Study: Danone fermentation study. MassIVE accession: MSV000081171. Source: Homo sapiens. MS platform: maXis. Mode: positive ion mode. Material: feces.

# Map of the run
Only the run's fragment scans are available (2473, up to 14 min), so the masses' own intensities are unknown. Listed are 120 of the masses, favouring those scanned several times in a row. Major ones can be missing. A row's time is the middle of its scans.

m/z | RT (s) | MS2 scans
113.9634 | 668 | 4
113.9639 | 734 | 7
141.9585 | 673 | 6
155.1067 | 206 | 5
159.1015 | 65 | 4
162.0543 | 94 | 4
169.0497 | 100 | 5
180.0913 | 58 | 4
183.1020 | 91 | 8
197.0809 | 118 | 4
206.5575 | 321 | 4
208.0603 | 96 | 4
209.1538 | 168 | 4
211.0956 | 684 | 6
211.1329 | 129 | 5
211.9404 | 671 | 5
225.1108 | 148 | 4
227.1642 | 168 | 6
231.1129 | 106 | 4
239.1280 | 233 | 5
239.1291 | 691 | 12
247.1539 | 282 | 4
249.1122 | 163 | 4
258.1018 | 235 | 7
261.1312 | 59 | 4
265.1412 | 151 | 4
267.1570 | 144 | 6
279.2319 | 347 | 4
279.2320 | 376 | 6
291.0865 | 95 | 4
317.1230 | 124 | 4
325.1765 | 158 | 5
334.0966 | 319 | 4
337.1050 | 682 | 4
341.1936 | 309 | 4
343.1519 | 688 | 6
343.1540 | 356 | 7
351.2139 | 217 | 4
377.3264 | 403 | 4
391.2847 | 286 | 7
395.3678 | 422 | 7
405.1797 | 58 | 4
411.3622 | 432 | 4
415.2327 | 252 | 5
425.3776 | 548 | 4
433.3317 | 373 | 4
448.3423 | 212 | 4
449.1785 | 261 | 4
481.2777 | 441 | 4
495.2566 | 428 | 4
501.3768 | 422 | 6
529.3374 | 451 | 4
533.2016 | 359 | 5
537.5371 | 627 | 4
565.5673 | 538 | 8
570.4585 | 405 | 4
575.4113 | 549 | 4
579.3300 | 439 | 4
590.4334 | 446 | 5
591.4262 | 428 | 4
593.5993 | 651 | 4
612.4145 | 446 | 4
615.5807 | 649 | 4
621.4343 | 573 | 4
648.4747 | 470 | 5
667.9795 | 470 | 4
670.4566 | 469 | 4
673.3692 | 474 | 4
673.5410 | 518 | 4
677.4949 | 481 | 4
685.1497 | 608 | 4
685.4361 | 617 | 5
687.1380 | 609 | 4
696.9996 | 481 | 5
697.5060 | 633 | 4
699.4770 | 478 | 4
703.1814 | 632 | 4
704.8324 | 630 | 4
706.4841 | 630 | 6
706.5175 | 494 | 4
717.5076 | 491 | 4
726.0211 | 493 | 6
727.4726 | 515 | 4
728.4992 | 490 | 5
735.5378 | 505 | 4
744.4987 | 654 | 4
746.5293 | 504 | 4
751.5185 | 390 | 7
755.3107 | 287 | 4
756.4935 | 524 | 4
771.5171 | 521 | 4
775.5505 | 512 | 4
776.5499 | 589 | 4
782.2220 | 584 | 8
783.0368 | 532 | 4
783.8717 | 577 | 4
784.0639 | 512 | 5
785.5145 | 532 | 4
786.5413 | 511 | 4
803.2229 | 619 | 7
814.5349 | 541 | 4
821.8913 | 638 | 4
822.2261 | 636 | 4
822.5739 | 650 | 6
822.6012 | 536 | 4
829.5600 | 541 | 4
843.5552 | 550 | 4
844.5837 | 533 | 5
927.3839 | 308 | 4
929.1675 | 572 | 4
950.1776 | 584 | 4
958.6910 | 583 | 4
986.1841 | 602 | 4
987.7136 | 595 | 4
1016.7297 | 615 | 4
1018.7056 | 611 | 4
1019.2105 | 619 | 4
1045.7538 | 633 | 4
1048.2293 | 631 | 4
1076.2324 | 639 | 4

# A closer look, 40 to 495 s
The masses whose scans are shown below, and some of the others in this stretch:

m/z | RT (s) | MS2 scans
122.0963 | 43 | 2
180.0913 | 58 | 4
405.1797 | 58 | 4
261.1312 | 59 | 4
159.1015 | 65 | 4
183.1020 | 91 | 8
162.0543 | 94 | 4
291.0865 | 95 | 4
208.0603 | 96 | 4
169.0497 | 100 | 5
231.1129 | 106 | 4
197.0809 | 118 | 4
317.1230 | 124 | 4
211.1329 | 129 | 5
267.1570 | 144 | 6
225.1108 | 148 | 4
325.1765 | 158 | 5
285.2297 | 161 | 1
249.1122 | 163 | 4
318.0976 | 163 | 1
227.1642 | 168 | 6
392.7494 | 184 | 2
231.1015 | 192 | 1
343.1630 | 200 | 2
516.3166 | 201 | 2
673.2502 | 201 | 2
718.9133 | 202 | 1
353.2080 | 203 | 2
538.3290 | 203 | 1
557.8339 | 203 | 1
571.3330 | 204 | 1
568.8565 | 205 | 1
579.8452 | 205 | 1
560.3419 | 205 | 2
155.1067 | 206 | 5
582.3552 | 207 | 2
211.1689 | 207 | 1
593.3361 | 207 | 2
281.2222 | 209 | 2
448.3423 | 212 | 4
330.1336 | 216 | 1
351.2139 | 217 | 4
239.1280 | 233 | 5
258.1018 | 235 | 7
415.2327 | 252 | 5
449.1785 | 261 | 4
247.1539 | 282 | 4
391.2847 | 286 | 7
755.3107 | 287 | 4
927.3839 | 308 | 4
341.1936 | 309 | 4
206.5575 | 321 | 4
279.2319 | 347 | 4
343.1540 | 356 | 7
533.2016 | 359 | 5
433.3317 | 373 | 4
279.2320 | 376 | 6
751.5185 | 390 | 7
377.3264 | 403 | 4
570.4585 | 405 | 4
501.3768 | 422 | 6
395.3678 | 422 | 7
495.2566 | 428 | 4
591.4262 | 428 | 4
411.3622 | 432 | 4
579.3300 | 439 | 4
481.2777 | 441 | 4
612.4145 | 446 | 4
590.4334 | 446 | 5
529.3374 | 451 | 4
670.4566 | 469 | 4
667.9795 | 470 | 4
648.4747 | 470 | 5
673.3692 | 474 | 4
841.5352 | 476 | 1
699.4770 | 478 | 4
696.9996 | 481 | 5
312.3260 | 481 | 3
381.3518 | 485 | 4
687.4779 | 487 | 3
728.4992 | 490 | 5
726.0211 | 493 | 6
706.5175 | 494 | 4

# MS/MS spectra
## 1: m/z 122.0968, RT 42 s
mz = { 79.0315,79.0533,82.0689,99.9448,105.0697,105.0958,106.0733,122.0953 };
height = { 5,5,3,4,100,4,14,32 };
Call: The ion is C8H12N+. A better scan would help confirm this.
Peaks:
  m/z 79.0533 C6H7+ (C2H5N lost)
  m/z 105.0697 C8H9+ (NH3 lost)
  m/z 122.0953 C8H12N+ precursor

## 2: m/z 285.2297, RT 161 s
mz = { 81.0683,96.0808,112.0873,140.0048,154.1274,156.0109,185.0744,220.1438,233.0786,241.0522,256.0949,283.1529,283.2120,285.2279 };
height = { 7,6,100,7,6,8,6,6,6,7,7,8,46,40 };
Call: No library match. Formula: undetermined. Fragments with one fitting formula: 112.0873 C5H10N3+, 96.0808 C6H10N+.

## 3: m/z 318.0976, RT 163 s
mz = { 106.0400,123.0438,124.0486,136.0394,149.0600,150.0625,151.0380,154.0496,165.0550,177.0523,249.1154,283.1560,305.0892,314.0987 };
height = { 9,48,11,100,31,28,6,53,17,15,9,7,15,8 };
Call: C16H16NO6+; most likely C16H15NO6 as [M+H]+. No structure assigned. Likely class: Benzene and substituted derivatives.
Peaks:
  m/z 123.0438 C7H7O2+ (C9H9NO4 lost)
  m/z 136.0394 C7H6NO2+ (C9H10O4 lost)
  m/z 149.0600 C9H9O2+ (C7H7NO4 lost)
  m/z 151.0380 C8H7O3+ (C8H9NO3 lost)
  m/z 154.0496 C7H8NO3+ (C9H8O3 lost)
  m/z 165.0550 C9H9O3+ (C7H7NO3 lost)
  m/z 305.0892 C15H15NO6+•
Chance of each structure for C16H15NO6 [M+H]+:
  O=C(CCc1ccc(O)c(O)c1)Nc1ccc(O)cc1C(=O)O (21%)
  other (79%)

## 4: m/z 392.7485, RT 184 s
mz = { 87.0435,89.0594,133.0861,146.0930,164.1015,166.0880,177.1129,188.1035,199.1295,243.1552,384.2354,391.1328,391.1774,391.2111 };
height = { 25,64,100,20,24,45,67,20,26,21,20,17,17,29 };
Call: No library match. Formula: undetermined. Fragments with one fitting formula: 133.0861 C6H13O3+, 89.0594 C4H9O2+. Often a marker: 133.0861 (polyethylene glycol unit), 89.0594 (polyethylene glycol unit); isomers are possible.

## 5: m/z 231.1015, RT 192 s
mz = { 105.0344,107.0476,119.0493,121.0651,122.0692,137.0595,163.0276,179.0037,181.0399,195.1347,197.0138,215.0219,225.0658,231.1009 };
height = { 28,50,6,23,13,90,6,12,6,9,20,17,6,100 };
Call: C14H15O3+; most likely C14H14O3 as [M+H]+. No structure assigned.
Peaks:
  m/z 105.0344 C7H5O+ (C7H10O2 lost)
  m/z 119.0493 C8H7O+ (C6H8O2 lost)
  m/z 121.0651 C8H9O+ (C6H6O2 lost)
  m/z 137.0595 C8H9O2+ (C6H6O lost)
  m/z 231.1009 C14H15O3+ precursor
Chance of each structure for C14H14O3 [M+H]+:
  Dihydroresveratrol, Oc1ccc(CCc2cc(O)cc(O)c2)cc1 (26%)
  other (74%)

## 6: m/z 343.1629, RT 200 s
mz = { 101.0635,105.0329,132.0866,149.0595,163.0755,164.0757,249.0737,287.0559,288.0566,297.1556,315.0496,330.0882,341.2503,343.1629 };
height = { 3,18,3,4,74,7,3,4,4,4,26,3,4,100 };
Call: Best ion formula, uncertain: C17H24N2NaO4+. A better scan would help confirm this.
Peaks:
  m/z 105.0329 C7H5O+
  m/z 149.0595 C9H9O2+ (C8H15N2NaO2 lost)
  m/z 163.0755 C10H11O2+ (C7H13N2NaO2 lost)

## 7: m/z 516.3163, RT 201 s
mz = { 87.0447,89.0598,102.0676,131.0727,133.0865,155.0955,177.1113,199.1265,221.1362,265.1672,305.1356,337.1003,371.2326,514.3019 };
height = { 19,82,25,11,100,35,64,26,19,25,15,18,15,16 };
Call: Best ion formula, uncertain: C26H46NO9+. A better scan would help confirm this.
Peaks:
  m/z 87.0447 C4H7O2+
  m/z 89.0598 C4H9O2+
  m/z 131.0727 C9H9N+•
  m/z 133.0865 C6H13O3+
  m/z 177.1113 C8H17O4+
  m/z 265.1672 C15H23NO3+•

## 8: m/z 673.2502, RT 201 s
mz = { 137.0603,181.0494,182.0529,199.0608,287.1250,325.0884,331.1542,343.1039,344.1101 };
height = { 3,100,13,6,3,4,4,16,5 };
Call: Best ion formula, uncertain: C34H41O14+.
Peaks:
  m/z 181.0494 C9H9O4+
  m/z 199.0608 C9H11O5+
  m/z 331.1542 C19H23O5+

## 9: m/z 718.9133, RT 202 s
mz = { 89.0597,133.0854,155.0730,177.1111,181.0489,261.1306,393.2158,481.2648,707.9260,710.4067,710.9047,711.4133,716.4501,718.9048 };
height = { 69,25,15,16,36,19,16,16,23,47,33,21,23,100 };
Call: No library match. Formula: undetermined. Fragments with one fitting formula: 89.0597 C4H9O2+. Often a marker: 89.0597 (polyethylene glycol unit); isomers are possible.

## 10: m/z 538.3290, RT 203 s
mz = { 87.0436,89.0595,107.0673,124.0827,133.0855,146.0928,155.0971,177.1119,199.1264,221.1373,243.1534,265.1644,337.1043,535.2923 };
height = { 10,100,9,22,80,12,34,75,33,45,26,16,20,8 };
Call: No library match. Formula: undetermined. Fragments with one fitting formula: 146.0928 C5H12N3O2+, 133.0855 C6H13O3+, 89.0595 C4H9O2+, 87.0436 C4H7O2+. Often a marker: 133.0855 (polyethylene glycol unit), 89.0595 (polyethylene glycol unit); isomers are possible.

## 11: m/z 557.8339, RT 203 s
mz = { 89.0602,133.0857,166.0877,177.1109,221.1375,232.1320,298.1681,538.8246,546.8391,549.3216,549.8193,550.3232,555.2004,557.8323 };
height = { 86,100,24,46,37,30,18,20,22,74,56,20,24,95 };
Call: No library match. Formula: undetermined. Fragments with one fitting formula: 133.0857 C6H13O3+. Often a marker: 133.0857 (polyethylene glycol unit); isomers are possible.

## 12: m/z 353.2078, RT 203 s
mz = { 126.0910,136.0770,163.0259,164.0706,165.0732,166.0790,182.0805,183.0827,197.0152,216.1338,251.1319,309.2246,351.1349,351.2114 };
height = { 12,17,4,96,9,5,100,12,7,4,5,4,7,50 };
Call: Best ion formula, uncertain: C18H29N2O5+. A better scan would help confirm this.
Peaks:
  m/z 126.0910 C7H12NO+
  m/z 164.0706 C9H10NO2+ (C9H19NO3 lost)
  m/z 182.0805 C9H12NO3+ (C9H17NO2 lost)
Chance of each structure for C18H28N2O5 [M+H]+:
  CC(C)(C)OC(=O)NC(C=CC(=O)OC1CCC1)CC1CCNC1=O (11%)
  other (89%)

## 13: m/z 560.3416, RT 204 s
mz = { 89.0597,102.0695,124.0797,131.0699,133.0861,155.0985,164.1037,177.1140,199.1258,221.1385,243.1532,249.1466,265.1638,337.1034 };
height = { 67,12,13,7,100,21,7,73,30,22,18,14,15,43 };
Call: Best ion formula, uncertain: C28H50NO10+. A better scan would help confirm this.
Peaks:
  m/z 89.0597 C4H9O2+
  m/z 131.0699 C6H11O3+
  m/z 133.0861 C6H13O3+
  m/z 177.1140 C11H15NO+•
  m/z 221.1385 C10H21O5+
  m/z 265.1638 C12H25O6+

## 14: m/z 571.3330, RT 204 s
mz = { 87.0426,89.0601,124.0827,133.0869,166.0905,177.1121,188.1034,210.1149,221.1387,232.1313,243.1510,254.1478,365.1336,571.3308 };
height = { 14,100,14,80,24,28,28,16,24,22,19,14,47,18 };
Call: Best ion formula, uncertain: C26H51O13+. The call may need more than this one scan.
Peaks:
  m/z 89.0601 C4H9O2+
  m/z 133.0869 C6H13O3+
  m/z 177.1121 C8H17O4+
  m/z 221.1387 C10H21O5+
  m/z 571.3308 C26H51O13+ precursor

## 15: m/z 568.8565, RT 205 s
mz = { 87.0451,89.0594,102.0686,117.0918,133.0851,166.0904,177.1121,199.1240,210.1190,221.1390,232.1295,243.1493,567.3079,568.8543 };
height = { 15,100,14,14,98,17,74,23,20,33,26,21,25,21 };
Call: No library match. Formula: undetermined. Fragments with one fitting formula: 89.0594 C4H9O2+. Often a marker: 89.0594 (polyethylene glycol unit); isomers are possible.

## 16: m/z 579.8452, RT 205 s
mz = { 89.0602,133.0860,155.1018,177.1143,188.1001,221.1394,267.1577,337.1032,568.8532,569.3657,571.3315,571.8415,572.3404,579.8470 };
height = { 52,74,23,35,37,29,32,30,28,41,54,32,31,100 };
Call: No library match. Formula: undetermined. Fragments with one fitting formula: 133.0860 C6H13O3+. Often a marker: 133.0860 (polyethylene glycol unit); isomers are possible.

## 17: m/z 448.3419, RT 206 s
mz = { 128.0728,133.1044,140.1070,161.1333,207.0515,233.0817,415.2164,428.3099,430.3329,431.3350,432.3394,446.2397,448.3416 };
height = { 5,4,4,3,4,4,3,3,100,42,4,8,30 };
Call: The ion is C27H46NO4+. A better scan would help confirm this.

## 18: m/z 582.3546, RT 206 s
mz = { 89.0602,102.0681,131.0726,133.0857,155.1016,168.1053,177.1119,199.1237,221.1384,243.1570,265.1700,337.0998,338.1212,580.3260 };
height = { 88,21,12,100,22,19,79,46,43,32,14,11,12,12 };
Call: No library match. Formula: undetermined. Fragments with one fitting formula: 133.0857 C6H13O3+. Often a marker: 133.0857 (polyethylene glycol unit); isomers are possible.

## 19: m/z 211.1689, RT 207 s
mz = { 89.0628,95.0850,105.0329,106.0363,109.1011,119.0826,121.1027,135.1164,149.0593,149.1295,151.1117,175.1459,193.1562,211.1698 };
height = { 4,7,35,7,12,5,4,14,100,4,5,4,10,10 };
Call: The ion is C13H23O2+. A better scan would help confirm this. Much of the strong signal is not assigned to this ion.

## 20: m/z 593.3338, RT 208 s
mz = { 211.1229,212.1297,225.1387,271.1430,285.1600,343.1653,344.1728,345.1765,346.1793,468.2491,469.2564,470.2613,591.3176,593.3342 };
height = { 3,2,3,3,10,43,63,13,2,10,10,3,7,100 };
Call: C33H45N4O6+; most likely C33H44N4O6 as [M+H]+. No structure assigned.
Peaks:
  m/z 211.1229 C14H15N2+
  m/z 225.1387 C15H17N2+
  m/z 271.1430 C16H19N2O2+
  m/z 285.1600 C17H21N2O2+
  m/z 343.1653 C19H23N2O4+
  m/z 344.1728 C19H24N2O4+•
  m/z 468.2491 C26H34N3O5+ (C7H11NO lost)
  m/z 469.2564 C26H35N3O5+•
  m/z 593.3342 C33H45N4O6+ precursor
Chance of each structure for C33H44N4O6 [M+H]+:
  CCC1=C(C)C(Cc2[nH]c(C=C3N=C(CC4NC(=O)C(C)C4CC)C(C)=C3CCC(=O)O)c(CCC(=O)O)c2C)NC1=O (in silico) (16%)
  other (84%)

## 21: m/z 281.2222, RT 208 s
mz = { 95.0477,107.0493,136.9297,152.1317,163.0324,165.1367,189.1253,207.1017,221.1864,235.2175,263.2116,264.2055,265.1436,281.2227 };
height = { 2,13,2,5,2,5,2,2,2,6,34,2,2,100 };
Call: Best ion formula, uncertain: C16H29N2O2+.
Peaks:
  m/z 107.0493 C7H7O+ (C9H22N2O lost)
  m/z 235.2175 C15H27N2+ (CH2O2 lost)
  m/z 263.2116 C16H27N2O+ (H2O lost)
  m/z 281.2227 C16H29N2O2+ precursor

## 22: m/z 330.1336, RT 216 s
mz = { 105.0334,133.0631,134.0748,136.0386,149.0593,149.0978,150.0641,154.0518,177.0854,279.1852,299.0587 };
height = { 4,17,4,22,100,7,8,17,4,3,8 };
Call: C18H20NO5+; most likely C18H19NO5 as [M+H]+. No structure assigned.
Peaks:
  m/z 136.0386 C7H6NO2+ (C11H14O3 lost)
  m/z 149.0593 C9H9O2+ (C9H11NO3 lost)

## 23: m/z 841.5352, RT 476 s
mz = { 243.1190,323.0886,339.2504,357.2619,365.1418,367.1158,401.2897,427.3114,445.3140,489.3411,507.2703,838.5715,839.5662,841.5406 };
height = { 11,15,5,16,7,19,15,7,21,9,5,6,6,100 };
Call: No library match. Formula: undetermined.

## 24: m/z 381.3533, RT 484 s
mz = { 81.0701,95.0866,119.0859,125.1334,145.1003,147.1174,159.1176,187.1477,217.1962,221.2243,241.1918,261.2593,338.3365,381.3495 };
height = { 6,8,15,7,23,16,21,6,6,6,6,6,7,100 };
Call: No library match. Formula: undetermined. Fragments with one fitting formula: 119.0859 C9H11+, 81.0701 C6H9+.

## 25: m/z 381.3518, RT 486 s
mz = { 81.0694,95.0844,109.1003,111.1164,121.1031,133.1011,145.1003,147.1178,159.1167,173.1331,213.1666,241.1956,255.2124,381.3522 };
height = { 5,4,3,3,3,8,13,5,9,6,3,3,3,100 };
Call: Best ion formula, uncertain: C28H45+.
Peaks:
  m/z 81.0694 C6H9+
  m/z 109.1003 C8H13+
  m/z 111.1164 C8H15+
  m/z 133.1011 C10H13+
  m/z 145.1003 C11H13+
  m/z 159.1167 C12H15+
  m/z 173.1331 C13H17+
  m/z 241.1956 C18H25+ (C10H20 lost)
  m/z 381.3522 C28H45+ precursor

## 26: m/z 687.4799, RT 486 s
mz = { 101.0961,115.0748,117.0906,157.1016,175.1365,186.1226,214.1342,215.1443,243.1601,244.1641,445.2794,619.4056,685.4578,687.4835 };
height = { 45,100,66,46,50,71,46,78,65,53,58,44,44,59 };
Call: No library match. Formula: undetermined. Fragments with one fitting formula: 117.0906 C6H13O2+, 101.0961 C6H13O+.

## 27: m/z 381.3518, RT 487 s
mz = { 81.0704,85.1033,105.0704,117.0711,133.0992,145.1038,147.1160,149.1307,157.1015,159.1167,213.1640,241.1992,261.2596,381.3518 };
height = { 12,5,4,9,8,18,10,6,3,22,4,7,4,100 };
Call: The ion is C28H45+. A better scan would help confirm this.

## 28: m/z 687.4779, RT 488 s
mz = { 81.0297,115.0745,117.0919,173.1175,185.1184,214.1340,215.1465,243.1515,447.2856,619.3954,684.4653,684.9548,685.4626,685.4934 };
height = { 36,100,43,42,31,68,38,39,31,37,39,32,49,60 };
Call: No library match. Formula: undetermined. Fragments with one fitting formula: 173.1175 C9H17O3+.

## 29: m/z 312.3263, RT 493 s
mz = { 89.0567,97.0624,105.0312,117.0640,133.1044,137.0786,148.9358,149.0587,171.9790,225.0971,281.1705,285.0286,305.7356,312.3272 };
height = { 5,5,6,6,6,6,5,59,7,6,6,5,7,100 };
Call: Best ion formula, uncertain: C20H42NO+. A better scan would help confirm this.

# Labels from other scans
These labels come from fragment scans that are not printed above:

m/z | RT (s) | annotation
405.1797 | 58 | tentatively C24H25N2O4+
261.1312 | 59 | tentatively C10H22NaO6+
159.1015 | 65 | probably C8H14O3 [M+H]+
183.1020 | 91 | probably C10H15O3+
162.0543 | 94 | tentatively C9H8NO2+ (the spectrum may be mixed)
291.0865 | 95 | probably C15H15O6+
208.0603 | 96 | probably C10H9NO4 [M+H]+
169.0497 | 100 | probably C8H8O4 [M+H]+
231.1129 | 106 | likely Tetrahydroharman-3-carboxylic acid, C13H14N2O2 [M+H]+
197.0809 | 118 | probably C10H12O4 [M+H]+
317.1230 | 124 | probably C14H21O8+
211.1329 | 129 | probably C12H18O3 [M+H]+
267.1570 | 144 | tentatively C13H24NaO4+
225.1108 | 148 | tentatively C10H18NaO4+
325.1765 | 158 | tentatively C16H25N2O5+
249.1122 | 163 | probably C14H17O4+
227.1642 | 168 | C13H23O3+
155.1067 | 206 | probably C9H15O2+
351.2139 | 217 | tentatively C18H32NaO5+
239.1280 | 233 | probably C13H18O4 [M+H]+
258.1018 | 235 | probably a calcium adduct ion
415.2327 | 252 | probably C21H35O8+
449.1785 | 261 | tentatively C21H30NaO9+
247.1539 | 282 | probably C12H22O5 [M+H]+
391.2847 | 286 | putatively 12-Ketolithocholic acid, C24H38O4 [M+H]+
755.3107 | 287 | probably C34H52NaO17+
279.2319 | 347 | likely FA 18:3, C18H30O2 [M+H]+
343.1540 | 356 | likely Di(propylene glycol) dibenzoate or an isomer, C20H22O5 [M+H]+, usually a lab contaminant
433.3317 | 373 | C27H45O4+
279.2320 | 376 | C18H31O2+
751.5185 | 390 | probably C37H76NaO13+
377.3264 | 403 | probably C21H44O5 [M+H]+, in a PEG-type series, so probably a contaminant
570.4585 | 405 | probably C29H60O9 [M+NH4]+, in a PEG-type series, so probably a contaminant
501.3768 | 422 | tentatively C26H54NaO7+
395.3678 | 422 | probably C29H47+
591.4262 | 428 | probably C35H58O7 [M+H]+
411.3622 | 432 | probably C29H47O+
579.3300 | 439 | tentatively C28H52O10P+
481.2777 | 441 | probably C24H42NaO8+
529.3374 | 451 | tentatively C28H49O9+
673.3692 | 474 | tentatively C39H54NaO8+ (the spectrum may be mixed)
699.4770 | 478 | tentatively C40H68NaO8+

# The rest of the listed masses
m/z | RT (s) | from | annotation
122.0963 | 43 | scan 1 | probably C8H12N+
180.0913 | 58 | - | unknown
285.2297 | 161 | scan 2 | unknown
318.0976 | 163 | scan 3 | probably C16H15NO6 [M+H]+
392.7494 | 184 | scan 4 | unknown
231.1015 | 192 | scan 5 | probably C14H14O3 [M+H]+
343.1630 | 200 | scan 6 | tentatively C17H24N2NaO4+
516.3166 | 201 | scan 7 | tentatively C26H46NO9+, in a PEG-type series, so probably a contaminant
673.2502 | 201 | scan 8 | tentatively C34H41O14+
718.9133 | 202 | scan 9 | unknown
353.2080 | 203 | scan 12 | tentatively C18H29N2O5+
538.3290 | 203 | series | likely an ethoxylated polymer, one of a series with steps of C2H4O
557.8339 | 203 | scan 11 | unknown
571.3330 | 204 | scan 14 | tentatively C26H51O13+
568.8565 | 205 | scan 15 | unknown
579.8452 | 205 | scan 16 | unknown
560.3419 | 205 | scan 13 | tentatively C28H50NO10+, in a PEG-type series, so probably a contaminant
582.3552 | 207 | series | likely an ethoxylated polymer, one of a series with steps of C2H4O
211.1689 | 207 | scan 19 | probably C13H23O2+ (the spectrum may be mixed)
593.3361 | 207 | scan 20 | probably C33H44N4O6 [M+H]+
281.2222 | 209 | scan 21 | tentatively C16H29N2O2+
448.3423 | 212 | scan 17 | probably C27H46NO4+
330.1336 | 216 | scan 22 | probably C18H19NO5 [M+H]+
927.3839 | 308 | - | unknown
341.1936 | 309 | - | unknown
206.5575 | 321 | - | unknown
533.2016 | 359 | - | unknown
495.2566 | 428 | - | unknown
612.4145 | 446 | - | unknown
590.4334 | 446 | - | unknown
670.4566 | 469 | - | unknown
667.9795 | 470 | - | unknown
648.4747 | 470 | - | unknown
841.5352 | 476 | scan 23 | unknown
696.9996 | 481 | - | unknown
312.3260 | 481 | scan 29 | tentatively C20H42NO+
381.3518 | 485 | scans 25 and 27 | tentatively C28H45+
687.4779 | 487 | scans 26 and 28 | unknown
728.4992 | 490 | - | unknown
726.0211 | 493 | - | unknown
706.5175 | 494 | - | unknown